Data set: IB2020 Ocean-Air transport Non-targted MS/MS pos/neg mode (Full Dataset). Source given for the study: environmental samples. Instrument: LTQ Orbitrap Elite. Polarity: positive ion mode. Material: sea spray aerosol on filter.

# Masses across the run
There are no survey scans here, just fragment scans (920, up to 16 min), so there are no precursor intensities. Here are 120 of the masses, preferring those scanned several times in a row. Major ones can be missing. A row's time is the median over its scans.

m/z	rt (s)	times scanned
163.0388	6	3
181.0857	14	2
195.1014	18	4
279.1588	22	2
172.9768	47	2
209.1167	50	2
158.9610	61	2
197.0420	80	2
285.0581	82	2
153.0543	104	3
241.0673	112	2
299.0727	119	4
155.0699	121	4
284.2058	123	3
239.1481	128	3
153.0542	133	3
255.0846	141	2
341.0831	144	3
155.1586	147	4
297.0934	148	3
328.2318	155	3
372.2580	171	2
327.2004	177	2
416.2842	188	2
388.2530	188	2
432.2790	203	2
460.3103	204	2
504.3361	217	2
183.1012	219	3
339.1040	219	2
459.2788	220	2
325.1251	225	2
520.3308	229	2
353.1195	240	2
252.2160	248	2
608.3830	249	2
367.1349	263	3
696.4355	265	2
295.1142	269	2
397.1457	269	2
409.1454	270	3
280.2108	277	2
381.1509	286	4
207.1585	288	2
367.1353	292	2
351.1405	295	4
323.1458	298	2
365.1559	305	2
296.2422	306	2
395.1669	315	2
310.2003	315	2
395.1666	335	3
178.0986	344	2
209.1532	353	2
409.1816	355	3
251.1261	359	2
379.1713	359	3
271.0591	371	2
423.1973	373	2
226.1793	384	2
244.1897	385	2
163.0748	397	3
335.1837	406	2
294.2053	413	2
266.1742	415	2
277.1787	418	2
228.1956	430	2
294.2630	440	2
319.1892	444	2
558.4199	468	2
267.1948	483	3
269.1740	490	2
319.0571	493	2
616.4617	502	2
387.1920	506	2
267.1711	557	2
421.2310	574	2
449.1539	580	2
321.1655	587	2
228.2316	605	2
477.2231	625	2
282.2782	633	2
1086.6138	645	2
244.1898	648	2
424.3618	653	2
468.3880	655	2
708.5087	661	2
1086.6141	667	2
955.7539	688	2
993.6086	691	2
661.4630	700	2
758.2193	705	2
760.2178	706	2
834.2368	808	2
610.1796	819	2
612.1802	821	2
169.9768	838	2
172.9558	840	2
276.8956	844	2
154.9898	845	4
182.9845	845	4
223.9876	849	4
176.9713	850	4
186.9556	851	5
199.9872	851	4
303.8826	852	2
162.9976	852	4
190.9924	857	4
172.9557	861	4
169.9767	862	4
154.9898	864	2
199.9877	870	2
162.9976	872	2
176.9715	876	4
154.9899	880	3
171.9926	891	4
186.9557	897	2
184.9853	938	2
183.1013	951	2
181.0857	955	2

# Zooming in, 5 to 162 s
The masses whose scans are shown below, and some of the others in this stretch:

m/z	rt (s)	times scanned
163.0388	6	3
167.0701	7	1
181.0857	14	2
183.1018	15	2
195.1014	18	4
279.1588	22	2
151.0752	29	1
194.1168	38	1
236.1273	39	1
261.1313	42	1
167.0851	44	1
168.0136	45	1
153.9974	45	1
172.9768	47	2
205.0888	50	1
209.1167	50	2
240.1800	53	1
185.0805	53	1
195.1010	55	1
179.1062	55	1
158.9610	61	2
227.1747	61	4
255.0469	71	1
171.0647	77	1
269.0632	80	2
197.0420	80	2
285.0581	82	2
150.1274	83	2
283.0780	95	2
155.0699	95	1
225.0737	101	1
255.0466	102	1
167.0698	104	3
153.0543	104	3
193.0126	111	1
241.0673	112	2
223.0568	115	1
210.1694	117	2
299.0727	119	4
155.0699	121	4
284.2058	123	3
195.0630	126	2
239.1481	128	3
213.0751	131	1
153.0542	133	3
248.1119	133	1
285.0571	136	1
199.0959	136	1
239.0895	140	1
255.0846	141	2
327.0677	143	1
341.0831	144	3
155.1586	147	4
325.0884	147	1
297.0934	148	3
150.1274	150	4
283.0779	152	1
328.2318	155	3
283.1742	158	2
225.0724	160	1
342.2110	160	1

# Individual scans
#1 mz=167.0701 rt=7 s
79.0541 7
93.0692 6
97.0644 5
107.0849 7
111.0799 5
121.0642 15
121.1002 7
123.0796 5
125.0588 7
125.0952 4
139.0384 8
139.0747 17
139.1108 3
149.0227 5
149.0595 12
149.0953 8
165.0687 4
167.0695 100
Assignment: The ion is C9H11O3+. Estimated probability 1.00.
Fragment ions:
- m/z 79.0541 C6H7+ (loss of C3H4O3)
- m/z 93.0692 C7H9+ (loss of C2H2O3)
- m/z 97.0644 C6H9O+ (loss of C3H2O2)
- m/z 111.0799 C7H11O+ (loss of C2O2)
- m/z 121.0642 C8H9O+ (loss of CH2O2)
- m/z 123.0796 C8H11O+ (loss of CO2)
- m/z 125.0588 C7H9O2+ (loss of C2H2O)
- m/z 139.0384 C7H7O3+ (loss of C2H4)
- m/z 139.0747 C8H11O2+ (loss of CO)
- m/z 149.0595 C9H9O2+ (loss of H2O)
- m/z 167.0695 precursor

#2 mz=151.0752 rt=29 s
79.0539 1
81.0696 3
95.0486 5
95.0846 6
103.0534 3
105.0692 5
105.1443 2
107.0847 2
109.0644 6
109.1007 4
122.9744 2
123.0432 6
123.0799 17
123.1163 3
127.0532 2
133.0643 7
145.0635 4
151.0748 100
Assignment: The ion is C9H11O2+. Possibly formed in the source. Estimated probability 1.00.
Fragment ions:
- m/z 79.0539 C6H7+ (loss of C3H4O2)
- m/z 81.0696 C6H9+ (loss of C3H2O2)
- m/z 95.0486 C6H7O+ (loss of C3H4O)
- m/z 95.0846 C7H11+ (loss of C2O2)
- m/z 103.0534 C8H7+ (loss of CH4O2)
- m/z 105.0692 C8H9+ (loss of CH2O2)
- m/z 107.0847 C8H11+ (loss of CO2)
- m/z 109.0644 C7H9O+ (loss of C2H2O)
- m/z 123.0432 C7H7O2+ (loss of C2H4)
- m/z 123.0799 C8H11O+ (loss of CO)
- m/z 133.0643 C9H9O+ (loss of H2O)
- m/z 151.0748 precursor

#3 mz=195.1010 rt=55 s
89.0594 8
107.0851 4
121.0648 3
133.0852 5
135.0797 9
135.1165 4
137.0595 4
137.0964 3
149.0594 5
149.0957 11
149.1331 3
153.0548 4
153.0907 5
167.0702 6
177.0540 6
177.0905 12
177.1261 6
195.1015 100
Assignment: Likely formula C11H14O3 ([M+H]+, ion C11H15O3+). Estimated probability 0.94.
Fragment ions:
- m/z 107.0851 C8H11+ (loss of C3H4O3)
- m/z 121.0648 C8H9O+ (loss of C3H6O2)
- m/z 135.0797 C9H11O+ (loss of C2H4O2)
- m/z 137.0595 C8H9O2+ (loss of C3H6O)
- m/z 137.0964 C9H13O+ (loss of C2H2O2)
- m/z 149.0594 C9H9O2+ (loss of C2H6O)
- m/z 149.0957 C10H13O+ (loss of CH2O2)
- m/z 153.0548 C8H9O3+ (loss of C3H6)
- m/z 153.0907 C9H13O2+ (loss of C2H2O)
- m/z 167.0702 C9H11O3+ (loss of C2H4)
- m/z 177.0905 C11H13O2+ (loss of H2O)
- m/z 195.1015 precursor

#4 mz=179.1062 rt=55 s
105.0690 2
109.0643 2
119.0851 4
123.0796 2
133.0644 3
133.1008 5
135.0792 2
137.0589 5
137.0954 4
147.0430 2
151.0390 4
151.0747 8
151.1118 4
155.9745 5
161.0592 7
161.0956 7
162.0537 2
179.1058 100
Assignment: The ion is C11H15O2+. Estimated probability 1.00.
Fragment ions:
- m/z 105.0690 C8H9+ (loss of C3H6O2)
- m/z 109.0643 C7H9O+ (loss of C4H6O)
- m/z 119.0851 C9H11+ (loss of C2H4O2)
- m/z 123.0796 C8H11O+ (loss of C3H4O)
- m/z 133.0644 C9H9O+ (loss of C2H6O)
- m/z 133.1008 C10H13+ (loss of CH2O2)
- m/z 135.0792 C9H11O+ (loss of C2H4O)
- m/z 137.0589 C8H9O2+ (loss of C3H6)
- m/z 137.0954 C9H13O+ (loss of C2H2O)
- m/z 151.0747 C9H11O2+ (loss of C2H4)
- m/z 151.1118 C10H15O+ (loss of CO)
- m/z 161.0956 C11H13O+ (loss of H2O)
- m/z 179.1058 precursor

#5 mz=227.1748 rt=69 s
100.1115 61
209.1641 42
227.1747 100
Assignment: The ion is C12H23N2O2+. Estimated probability 1.00.
Fragment ions:
- m/z 100.1115 C6H14N+
- m/z 209.1641 C12H21N2O+ (loss of H2O)
- m/z 227.1747 precursor

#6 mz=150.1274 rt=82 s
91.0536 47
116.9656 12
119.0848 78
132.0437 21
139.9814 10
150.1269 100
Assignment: The ion is C10H16N+. Estimated probability 1.00. Class: Benzene and substituted derivatives.
Fragment ions:
- m/z 91.0536 C7H7+ (loss of C3H9N)
- m/z 119.0848 C9H11+ (loss of CH5N)
- m/z 150.1269 precursor

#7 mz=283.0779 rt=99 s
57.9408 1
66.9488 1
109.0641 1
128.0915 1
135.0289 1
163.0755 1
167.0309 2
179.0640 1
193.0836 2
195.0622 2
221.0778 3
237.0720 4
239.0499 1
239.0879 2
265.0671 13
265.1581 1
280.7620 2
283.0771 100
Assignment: The ion is C11H16NaO7+. Estimated probability 0.92.
Fragment ions:
- m/z 109.0641 C7H9O+
- m/z 135.0289 C4H7O5+
- m/z 163.0755 C10H11O2+
- m/z 167.0309 C6H8NaO4+
- m/z 193.0836 C9H14NaO3+ (loss of C2H2O4)
- m/z 195.0622 C8H12NaO4+ (loss of C3H4O3)
- m/z 221.0778 C10H14NaO4+ (loss of CH2O3)
- m/z 237.0720 C10H14NaO5+ (loss of CH2O2)
- m/z 239.0879 C10H16NaO5+ (loss of CO2)
- m/z 265.0671 C11H14NaO6+ (loss of H2O)
- m/z 283.0771 precursor

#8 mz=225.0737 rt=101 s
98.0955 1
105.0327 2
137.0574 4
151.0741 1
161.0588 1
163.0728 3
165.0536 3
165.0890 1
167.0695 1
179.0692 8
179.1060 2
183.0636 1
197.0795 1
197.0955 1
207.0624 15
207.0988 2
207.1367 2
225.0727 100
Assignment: Likely formula C9H14O5 ([M+Na]+, ion C9H14NaO5+). Estimated probability 0.97.
Fragment ions:
- m/z 105.0327 C7H5O+
- m/z 137.0574 C6H10NaO2+ (loss of C3H4O3)
- m/z 151.0741 C9H11O2+
- m/z 163.0728 C8H12NaO2+ (loss of CH2O3)
- m/z 165.0536 C9H9O3+
- m/z 167.0695 C9H11O3+
- m/z 183.0636 C9H11O4+
- m/z 207.0624 C9H12NaO4+ (loss of H2O)
- m/z 225.0727 precursor

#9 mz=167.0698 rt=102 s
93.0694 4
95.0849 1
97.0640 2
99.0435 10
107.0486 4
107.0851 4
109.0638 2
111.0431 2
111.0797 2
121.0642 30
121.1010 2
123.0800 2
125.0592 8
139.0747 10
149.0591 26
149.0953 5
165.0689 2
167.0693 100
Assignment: The ion is C9H11O3+. Estimated probability 1.00.
Fragment ions:
- m/z 93.0694 C7H9+ (loss of C2H2O3)
- m/z 95.0849 C7H11+ (loss of C2O3)
- m/z 97.0640 C6H9O+ (loss of C3H2O2)
- m/z 99.0435 C5H7O2+ (loss of C4H4O)
- m/z 107.0486 C7H7O+ (loss of C2H4O2)
- m/z 109.0638 C7H9O+ (loss of C2H2O2)
- m/z 111.0431 C6H7O2+ (loss of C3H4O)
- m/z 111.0797 C7H11O+ (loss of C2O2)
- m/z 121.0642 C8H9O+ (loss of CH2O2)
- m/z 123.0800 C8H11O+ (loss of CO2)
- m/z 125.0592 C7H9O2+ (loss of C2H2O)
- m/z 139.0747 C8H11O2+ (loss of CO)
- m/z 149.0591 C9H9O2+ (loss of H2O)
- m/z 167.0693 precursor

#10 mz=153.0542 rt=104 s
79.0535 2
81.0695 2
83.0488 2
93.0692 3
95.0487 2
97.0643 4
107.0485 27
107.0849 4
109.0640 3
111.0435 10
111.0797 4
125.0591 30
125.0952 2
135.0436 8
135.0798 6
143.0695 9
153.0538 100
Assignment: The ion is C8H9O3+. Estimated probability 1.00.
Fragment ions:
- m/z 79.0535 C6H7+ (loss of C2H2O3)
- m/z 81.0695 C6H9+ (loss of C2O3)
- m/z 83.0488 C5H7O+ (loss of C3H2O2)
- m/z 95.0487 C6H7O+ (loss of C2H2O2)
- m/z 97.0643 C6H9O+ (loss of C2O2)
- m/z 107.0485 C7H7O+ (loss of CH2O2)
- m/z 109.0640 C7H9O+ (loss of CO2)
- m/z 111.0435 C6H7O2+ (loss of C2H2O)
- m/z 125.0591 C7H9O2+ (loss of CO)
- m/z 135.0436 C8H7O2+ (loss of H2O)
- m/z 153.0538 precursor

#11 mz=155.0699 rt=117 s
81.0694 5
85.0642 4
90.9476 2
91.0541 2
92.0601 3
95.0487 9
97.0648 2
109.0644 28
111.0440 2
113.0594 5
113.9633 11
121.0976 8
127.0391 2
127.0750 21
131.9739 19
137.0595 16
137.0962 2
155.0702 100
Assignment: The ion is C8H11O3+. Estimated probability 0.99.
Fragment ions:
- m/z 81.0694 C6H9+ (loss of C2H2O3)
- m/z 85.0642 C5H9O+ (loss of C3H2O2)
- m/z 91.0541 C7H7+ (loss of CH2O2 + H2O)
- m/z 95.0487 C6H7O+ (loss of C2H4O2)
- m/z 97.0648 C6H9O+ (loss of C2H2O2)
- m/z 109.0644 C7H9O+ (loss of CH2O2)
- m/z 111.0440 C6H7O2+ (loss of C2H4O)
- m/z 113.0594 C6H9O2+ (loss of C2H2O)
- m/z 127.0391 C6H7O3+ (loss of C2H4)
- m/z 127.0750 C7H11O2+ (loss of CO)
- m/z 137.0595 C8H9O2+ (loss of H2O)
- m/z 155.0702 precursor

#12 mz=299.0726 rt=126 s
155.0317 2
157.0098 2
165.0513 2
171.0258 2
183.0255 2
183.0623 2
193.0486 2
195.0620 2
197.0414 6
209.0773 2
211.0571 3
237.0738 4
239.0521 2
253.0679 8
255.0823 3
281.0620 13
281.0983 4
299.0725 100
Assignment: Likely formula C11H16O8 ([M+Na]+, ion C11H16NaO8+). Estimated probability 0.96.
Fragment ions:
- m/z 155.0317 C5H8NaO4+
- m/z 157.0098 C4H6NaO5+
- m/z 165.0513 C7H10NaO3+
- m/z 171.0258 C5H8NaO5+
- m/z 183.0255 C6H8NaO5+
- m/z 183.0623 C7H12NaO4+
- m/z 193.0486 C10H9O4+
- m/z 195.0620 C8H12NaO4+
- m/z 197.0414 C7H10NaO5+
- m/z 209.0773 C9H14NaO4+ (loss of C2H2O4)
- m/z 211.0571 C8H12NaO5+ (loss of C3H4O3)
- m/z 239.0521 C9H12NaO6+ (loss of C2H4O2)
- m/z 253.0679 C10H14NaO6+ (loss of CH2O2)
- m/z 255.0823 C10H16NaO6+ (loss of CO2)
- m/z 281.0620 C11H14NaO7+ (loss of H2O)
- m/z 299.0725 precursor

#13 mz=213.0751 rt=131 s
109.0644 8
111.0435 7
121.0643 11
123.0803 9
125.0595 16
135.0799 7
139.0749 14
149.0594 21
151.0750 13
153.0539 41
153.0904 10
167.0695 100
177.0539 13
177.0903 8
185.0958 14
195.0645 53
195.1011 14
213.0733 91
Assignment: The ion is C10H13O5+. Estimated probability 1.00.
Fragment ions:
- m/z 109.0644 C7H9O+
- m/z 111.0435 C6H7O2+
- m/z 121.0643 C8H9O+ (loss of C2H4O4)
- m/z 123.0803 C8H11O+ (loss of C2H2O4)
- m/z 125.0595 C7H9O2+ (loss of C3H4O3)
- m/z 135.0799 C9H11O+ (loss of CH2O4)
- m/z 139.0749 C8H11O2+ (loss of C2H2O3)
- m/z 149.0594 C9H9O2+ (loss of CH2O2 + H2O)
- m/z 151.0750 C9H11O2+ (loss of CH2O3)
- m/z 153.0539 C8H9O3+ (loss of C2H4O2)
- m/z 167.0695 C9H11O3+ (loss of CH2O2)
- m/z 177.0539 C10H9O3+ (loss of 2 H2O)
- m/z 195.0645 C10H11O4+ (loss of H2O)
- m/z 213.0733 precursor

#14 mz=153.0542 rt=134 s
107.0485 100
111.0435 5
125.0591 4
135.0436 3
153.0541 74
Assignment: The ion is C8H9O3+. Possibly formed in the source. Estimated probability 1.00.
Fragment ions:
- m/z 107.0485 C7H7O+ (loss of CH2O2)
- m/z 111.0435 C6H7O2+ (loss of C2H2O)
- m/z 125.0591 C7H9O2+ (loss of CO)
- m/z 153.0541 precursor

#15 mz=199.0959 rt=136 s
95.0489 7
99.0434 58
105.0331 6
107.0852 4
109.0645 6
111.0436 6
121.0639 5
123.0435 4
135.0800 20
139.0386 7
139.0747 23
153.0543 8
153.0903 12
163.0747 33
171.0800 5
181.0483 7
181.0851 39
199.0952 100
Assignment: Likely formula C10H14O4 ([M+H]+, ion C10H15O4+). Estimated probability 0.85.
Possible structures for C10H14O4 [M+H]+ (probability):
- 0.20 1-(2-methyl-5-oxooxolan-2-yl)pentane-1,4-dione, CC(=O)CCC(=O)C1(C)CCC(=O)O1
- 0.80 other
Fragment ions:
- m/z 95.0489 C6H7O+
- m/z 99.0434 C5H7O2+
- m/z 105.0331 C7H5O+
- m/z 107.0852 C8H11+ (loss of C2H4O4)
- m/z 109.0645 C7H9O+ (loss of C3H6O3)
- m/z 111.0436 C6H7O2+ (loss of C4H8O2)
- m/z 121.0639 C8H9O+ (loss of C2H6O3)
- m/z 123.0435 C7H7O2+ (loss of C3H8O2)
- m/z 135.0800 C9H11O+ (loss of CH2O2 + H2O)
- m/z 139.0386 C7H7O3+ (loss of C3H8O)
- m/z 139.0747 C8H11O2+ (loss of C2H4O2)
- m/z 153.0543 C8H9O3+ (loss of C2H6O)
- m/z 153.0903 C9H13O2+ (loss of CH2O2)
- m/z 163.0747 C10H11O2+ (loss of 2 H2O)
- m/z 181.0851 C10H13O3+ (loss of H2O)
- m/z 199.0952 precursor

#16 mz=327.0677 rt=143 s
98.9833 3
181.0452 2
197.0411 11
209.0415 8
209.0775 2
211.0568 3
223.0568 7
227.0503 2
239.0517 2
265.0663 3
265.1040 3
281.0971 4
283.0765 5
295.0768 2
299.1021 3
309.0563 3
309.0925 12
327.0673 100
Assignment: Likely formula C12H16O9 ([M+Na]+, ion C12H16NaO9+). Estimated probability 0.84.
Fragment ions:
- m/z 197.0411 C7H10NaO5+
- m/z 209.0415 C8H10NaO5+
- m/z 209.0775 C9H14NaO4+
- m/z 211.0568 C8H12NaO5+
- m/z 223.0568 C9H12NaO5+
- m/z 239.0517 C9H12NaO6+ (loss of C3H4O3)
- m/z 265.0663 C11H14NaO6+ (loss of CH2O3)
- m/z 283.0765 C11H16NaO7+ (loss of CO2)
- m/z 309.0563 C12H14NaO8+ (loss of H2O)
- m/z 327.0673 precursor

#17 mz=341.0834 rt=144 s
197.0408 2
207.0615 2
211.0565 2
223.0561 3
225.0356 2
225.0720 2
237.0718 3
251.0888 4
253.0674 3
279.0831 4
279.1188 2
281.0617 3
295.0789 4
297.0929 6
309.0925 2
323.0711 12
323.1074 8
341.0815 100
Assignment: Likely formula C13H18O9 ([M+Na]+, ion C13H18NaO9+). Estimated probability 0.93.
Fragment ions:
- m/z 197.0408 C7H10NaO5+
- m/z 207.0615 C9H12NaO4+
- m/z 211.0565 C8H12NaO5+
- m/z 223.0561 C9H12NaO5+
- m/z 225.0356 C8H10NaO6+
- m/z 225.0720 C9H14NaO5+
- m/z 237.0718 C10H14NaO5+
- m/z 253.0674 C10H14NaO6+ (loss of C3H4O3)
- m/z 279.0831 C12H16NaO6+ (loss of CH2O3)
- m/z 281.0617 C11H14NaO7+ (loss of C2H4O2)
- m/z 297.0929 C12H18NaO7+ (loss of CO2)
- m/z 341.0815 precursor

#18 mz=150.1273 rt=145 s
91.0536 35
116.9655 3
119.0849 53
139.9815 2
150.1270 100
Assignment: The ion is C10H16N+. Estimated probability 1.00. Class: Benzene and substituted derivatives.
Fragment ions:
- m/z 91.0536 C7H7+ (loss of C3H9N)
- m/z 119.0849 C9H11+ (loss of CH5N)
- m/z 150.1270 precursor

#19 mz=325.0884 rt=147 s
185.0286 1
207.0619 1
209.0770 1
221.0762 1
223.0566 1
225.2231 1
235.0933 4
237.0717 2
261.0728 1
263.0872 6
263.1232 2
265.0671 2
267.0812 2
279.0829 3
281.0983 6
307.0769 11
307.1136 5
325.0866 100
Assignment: Likely formula C13H18O8 ([M+Na]+, ion C13H18NaO8+). Estimated probability 0.90.
Fragment ions:
- m/z 185.0286 C4H9O8+
- m/z 207.0619 C9H12NaO4+
- m/z 209.0770 C9H14NaO4+
- m/z 223.0566 C9H12NaO5+
- m/z 235.0933 C11H16NaO4+ (loss of C2H2O4)
- m/z 237.0717 C10H14NaO5+ (loss of C3H4O3)
- m/z 261.0728 C12H14NaO5+ (loss of CH2O2 + H2O)
- m/z 263.0872 C12H16NaO5+ (loss of CH2O3)
- m/z 265.0671 C11H14NaO6+ (loss of C2H4O2)
- m/z 279.0829 C12H16NaO6+ (loss of CH2O2)
- m/z 281.0983 C12H18NaO6+ (loss of CO2)
- m/z 307.0769 C13H16NaO7+ (loss of H2O)
- m/z 325.0866 precursor

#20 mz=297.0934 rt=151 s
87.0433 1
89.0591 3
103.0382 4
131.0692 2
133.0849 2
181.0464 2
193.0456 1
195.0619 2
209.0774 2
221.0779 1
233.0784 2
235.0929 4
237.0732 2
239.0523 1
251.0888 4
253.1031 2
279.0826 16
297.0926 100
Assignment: Likely formula C12H18O7 ([M+Na]+, ion C12H18NaO7+). Estimated probability 0.87.
Fragment ions:
- m/z 87.0433 C4H7O2+
- m/z 89.0591 C4H9O2+
- m/z 103.0382 C4H7O3+
- m/z 131.0692 C6H11O3+
- m/z 133.0849 C6H13O3+
- m/z 181.0464 C7H10NaO4+
- m/z 193.0456 C8H10NaO4+
- m/z 195.0619 C8H12NaO4+
- m/z 209.0774 C9H14NaO4+ (loss of C3H4O3)
- m/z 221.0779 C10H14NaO4+ (loss of C2H4O3)
- m/z 235.0929 C11H16NaO4+ (loss of CH2O3)
- m/z 239.0523 C9H12NaO6+ (loss of C3H6O)
- m/z 251.0888 C11H16NaO5+ (loss of CH2O2)
- m/z 253.1031 C11H18NaO5+ (loss of CO2)
- m/z 279.0826 C12H16NaO6+ (loss of H2O)
- m/z 297.0926 precursor

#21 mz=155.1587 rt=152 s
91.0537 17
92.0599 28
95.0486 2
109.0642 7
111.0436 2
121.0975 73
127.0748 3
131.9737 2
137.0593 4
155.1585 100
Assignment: Unknown.

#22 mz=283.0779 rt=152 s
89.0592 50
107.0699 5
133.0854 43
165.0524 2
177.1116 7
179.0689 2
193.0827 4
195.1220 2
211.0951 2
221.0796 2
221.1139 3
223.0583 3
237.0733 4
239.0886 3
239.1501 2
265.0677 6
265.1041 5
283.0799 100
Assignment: Mass differences fit H2O to 265.0677. Ranked ion formulas (unconfirmed): C11H16NaO7+, score 0.73. Top candidate: [M+Na]+ of C11H16O7. Assuming C11H16NaO7+: assigned product ions: 265.0677 C11H14NaO6+, 239.0886 C10H16NaO5+, 223.0583 C11H11O5+, 193.0827 C9H14NaO3+, 165.0524 C7H10NaO3+, 133.0854 C6H13O3+, 107.0699 C4H11O3+, 89.0592 C4H9O2+.

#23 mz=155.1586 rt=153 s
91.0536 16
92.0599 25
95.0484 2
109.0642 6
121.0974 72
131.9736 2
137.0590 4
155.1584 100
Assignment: Unassigned.

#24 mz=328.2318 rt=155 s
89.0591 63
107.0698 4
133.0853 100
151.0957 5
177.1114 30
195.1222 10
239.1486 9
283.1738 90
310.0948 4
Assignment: Tentatively CCOCCOCCOCCOCCOCCOCCO (C14H30O7, [M+NH4]+). Estimated probability 0.62. Class: Organooxygen compounds.
Possible structures for C14H30O7 [M+NH4]+ (probability):
- 0.62 CCOCCOCCOCCOCCOCCOCCO
- 0.38 other
Fragment ions:
- m/z 89.0591 C4H9O2+
- m/z 133.0853 C6H13O3+
- m/z 151.0957 C6H15O4+
- m/z 177.1114 C8H17O4+
- m/z 195.1222 C8H19O5+
- m/z 239.1486 C10H23O6+ (loss of C4H11NO)
- m/z 283.1738 C12H27O7+ (loss of C2H7N)

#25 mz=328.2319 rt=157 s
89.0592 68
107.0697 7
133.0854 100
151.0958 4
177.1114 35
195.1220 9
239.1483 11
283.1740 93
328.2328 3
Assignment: Tentatively CCOCCOCCOCCOCCOCCOCCO (C14H30O7, [M+NH4]+). Estimated probability 0.63. Class: Organooxygen compounds.
Possible structures for C14H30O7 [M+NH4]+ (probability):
- 0.63 CCOCCOCCOCCOCCOCCOCCO
- 0.37 other
Fragment ions:
- m/z 89.0592 C4H9O2+
- m/z 107.0697 C4H11O3+
- m/z 133.0854 C6H13O3+
- m/z 151.0958 C6H15O4+
- m/z 177.1114 C8H17O4+
- m/z 195.1220 C8H19O5+
- m/z 239.1483 C10H23O6+ (loss of C4H11NO)
- m/z 283.1740 C12H27O7+ (loss of C2H7N)
- m/z 328.2328 precursor

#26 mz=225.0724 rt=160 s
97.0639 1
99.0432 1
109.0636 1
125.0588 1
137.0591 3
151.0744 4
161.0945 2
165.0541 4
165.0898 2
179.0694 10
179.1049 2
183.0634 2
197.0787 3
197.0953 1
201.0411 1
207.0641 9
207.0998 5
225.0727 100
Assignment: Best ion formula, uncertain: C9H14NaO5+. This scan alone may not settle the call.

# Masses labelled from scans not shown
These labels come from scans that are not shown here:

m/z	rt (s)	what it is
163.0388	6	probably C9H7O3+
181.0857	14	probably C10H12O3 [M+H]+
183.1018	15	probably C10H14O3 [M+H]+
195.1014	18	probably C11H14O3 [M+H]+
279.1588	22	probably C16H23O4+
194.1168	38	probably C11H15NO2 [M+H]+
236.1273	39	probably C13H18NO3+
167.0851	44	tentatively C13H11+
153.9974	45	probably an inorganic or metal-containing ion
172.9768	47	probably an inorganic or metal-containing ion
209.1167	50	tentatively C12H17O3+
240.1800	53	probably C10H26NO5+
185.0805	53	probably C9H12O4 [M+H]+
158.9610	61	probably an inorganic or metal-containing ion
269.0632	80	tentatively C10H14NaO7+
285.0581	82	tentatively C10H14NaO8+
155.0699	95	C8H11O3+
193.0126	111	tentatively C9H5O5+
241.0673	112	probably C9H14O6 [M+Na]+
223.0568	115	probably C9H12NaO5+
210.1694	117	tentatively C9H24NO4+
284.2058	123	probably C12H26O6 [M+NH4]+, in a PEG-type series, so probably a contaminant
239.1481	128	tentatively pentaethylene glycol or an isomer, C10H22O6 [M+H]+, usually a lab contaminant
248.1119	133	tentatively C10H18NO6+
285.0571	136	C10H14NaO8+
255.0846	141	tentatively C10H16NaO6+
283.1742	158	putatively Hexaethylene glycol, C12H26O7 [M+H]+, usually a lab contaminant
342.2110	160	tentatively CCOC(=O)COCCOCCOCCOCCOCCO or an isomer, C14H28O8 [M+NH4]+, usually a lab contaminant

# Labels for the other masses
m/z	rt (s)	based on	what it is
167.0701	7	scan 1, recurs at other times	C9H11O3+ (perhaps background, or a peak's tail)
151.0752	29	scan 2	C9H11O2+
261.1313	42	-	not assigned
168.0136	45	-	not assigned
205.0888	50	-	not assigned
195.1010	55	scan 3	probably C11H14O3 [M+H]+
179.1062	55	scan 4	C11H15O2+
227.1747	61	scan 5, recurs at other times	C12H23N2O2+ (perhaps background, or a peak's tail)
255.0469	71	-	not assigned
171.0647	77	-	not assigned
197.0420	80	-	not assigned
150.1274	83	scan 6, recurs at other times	C10H16N+ (perhaps background, or a peak's tail)
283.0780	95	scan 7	C11H16NaO7+
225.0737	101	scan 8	probably C9H14O5 [M+Na]+
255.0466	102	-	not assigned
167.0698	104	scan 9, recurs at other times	C9H11O3+ (perhaps background, or a peak's tail)
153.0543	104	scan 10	C8H9O3+
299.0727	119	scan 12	probably C11H16O8 [M+Na]+
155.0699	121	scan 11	C8H11O3+
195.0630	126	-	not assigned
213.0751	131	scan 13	C10H13O5+
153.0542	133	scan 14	C8H9O3+
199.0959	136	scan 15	probably C10H14O4 [M+H]+
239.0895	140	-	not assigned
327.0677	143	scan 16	probably C12H16O9 [M+Na]+
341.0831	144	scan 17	probably C13H18O9 [M+Na]+
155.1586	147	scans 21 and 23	not assigned
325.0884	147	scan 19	probably C13H18O8 [M+Na]+
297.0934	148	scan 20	probably C12H18O7 [M+Na]+
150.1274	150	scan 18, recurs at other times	C10H16N+ (perhaps background, or a peak's tail)
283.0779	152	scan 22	not assigned
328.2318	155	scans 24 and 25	tentatively CCOCCOCCOCCOCCOCCOCCO, C14H30O7 [M+NH4]+, usually a lab contaminant
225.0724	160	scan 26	tentatively C9H14NaO5+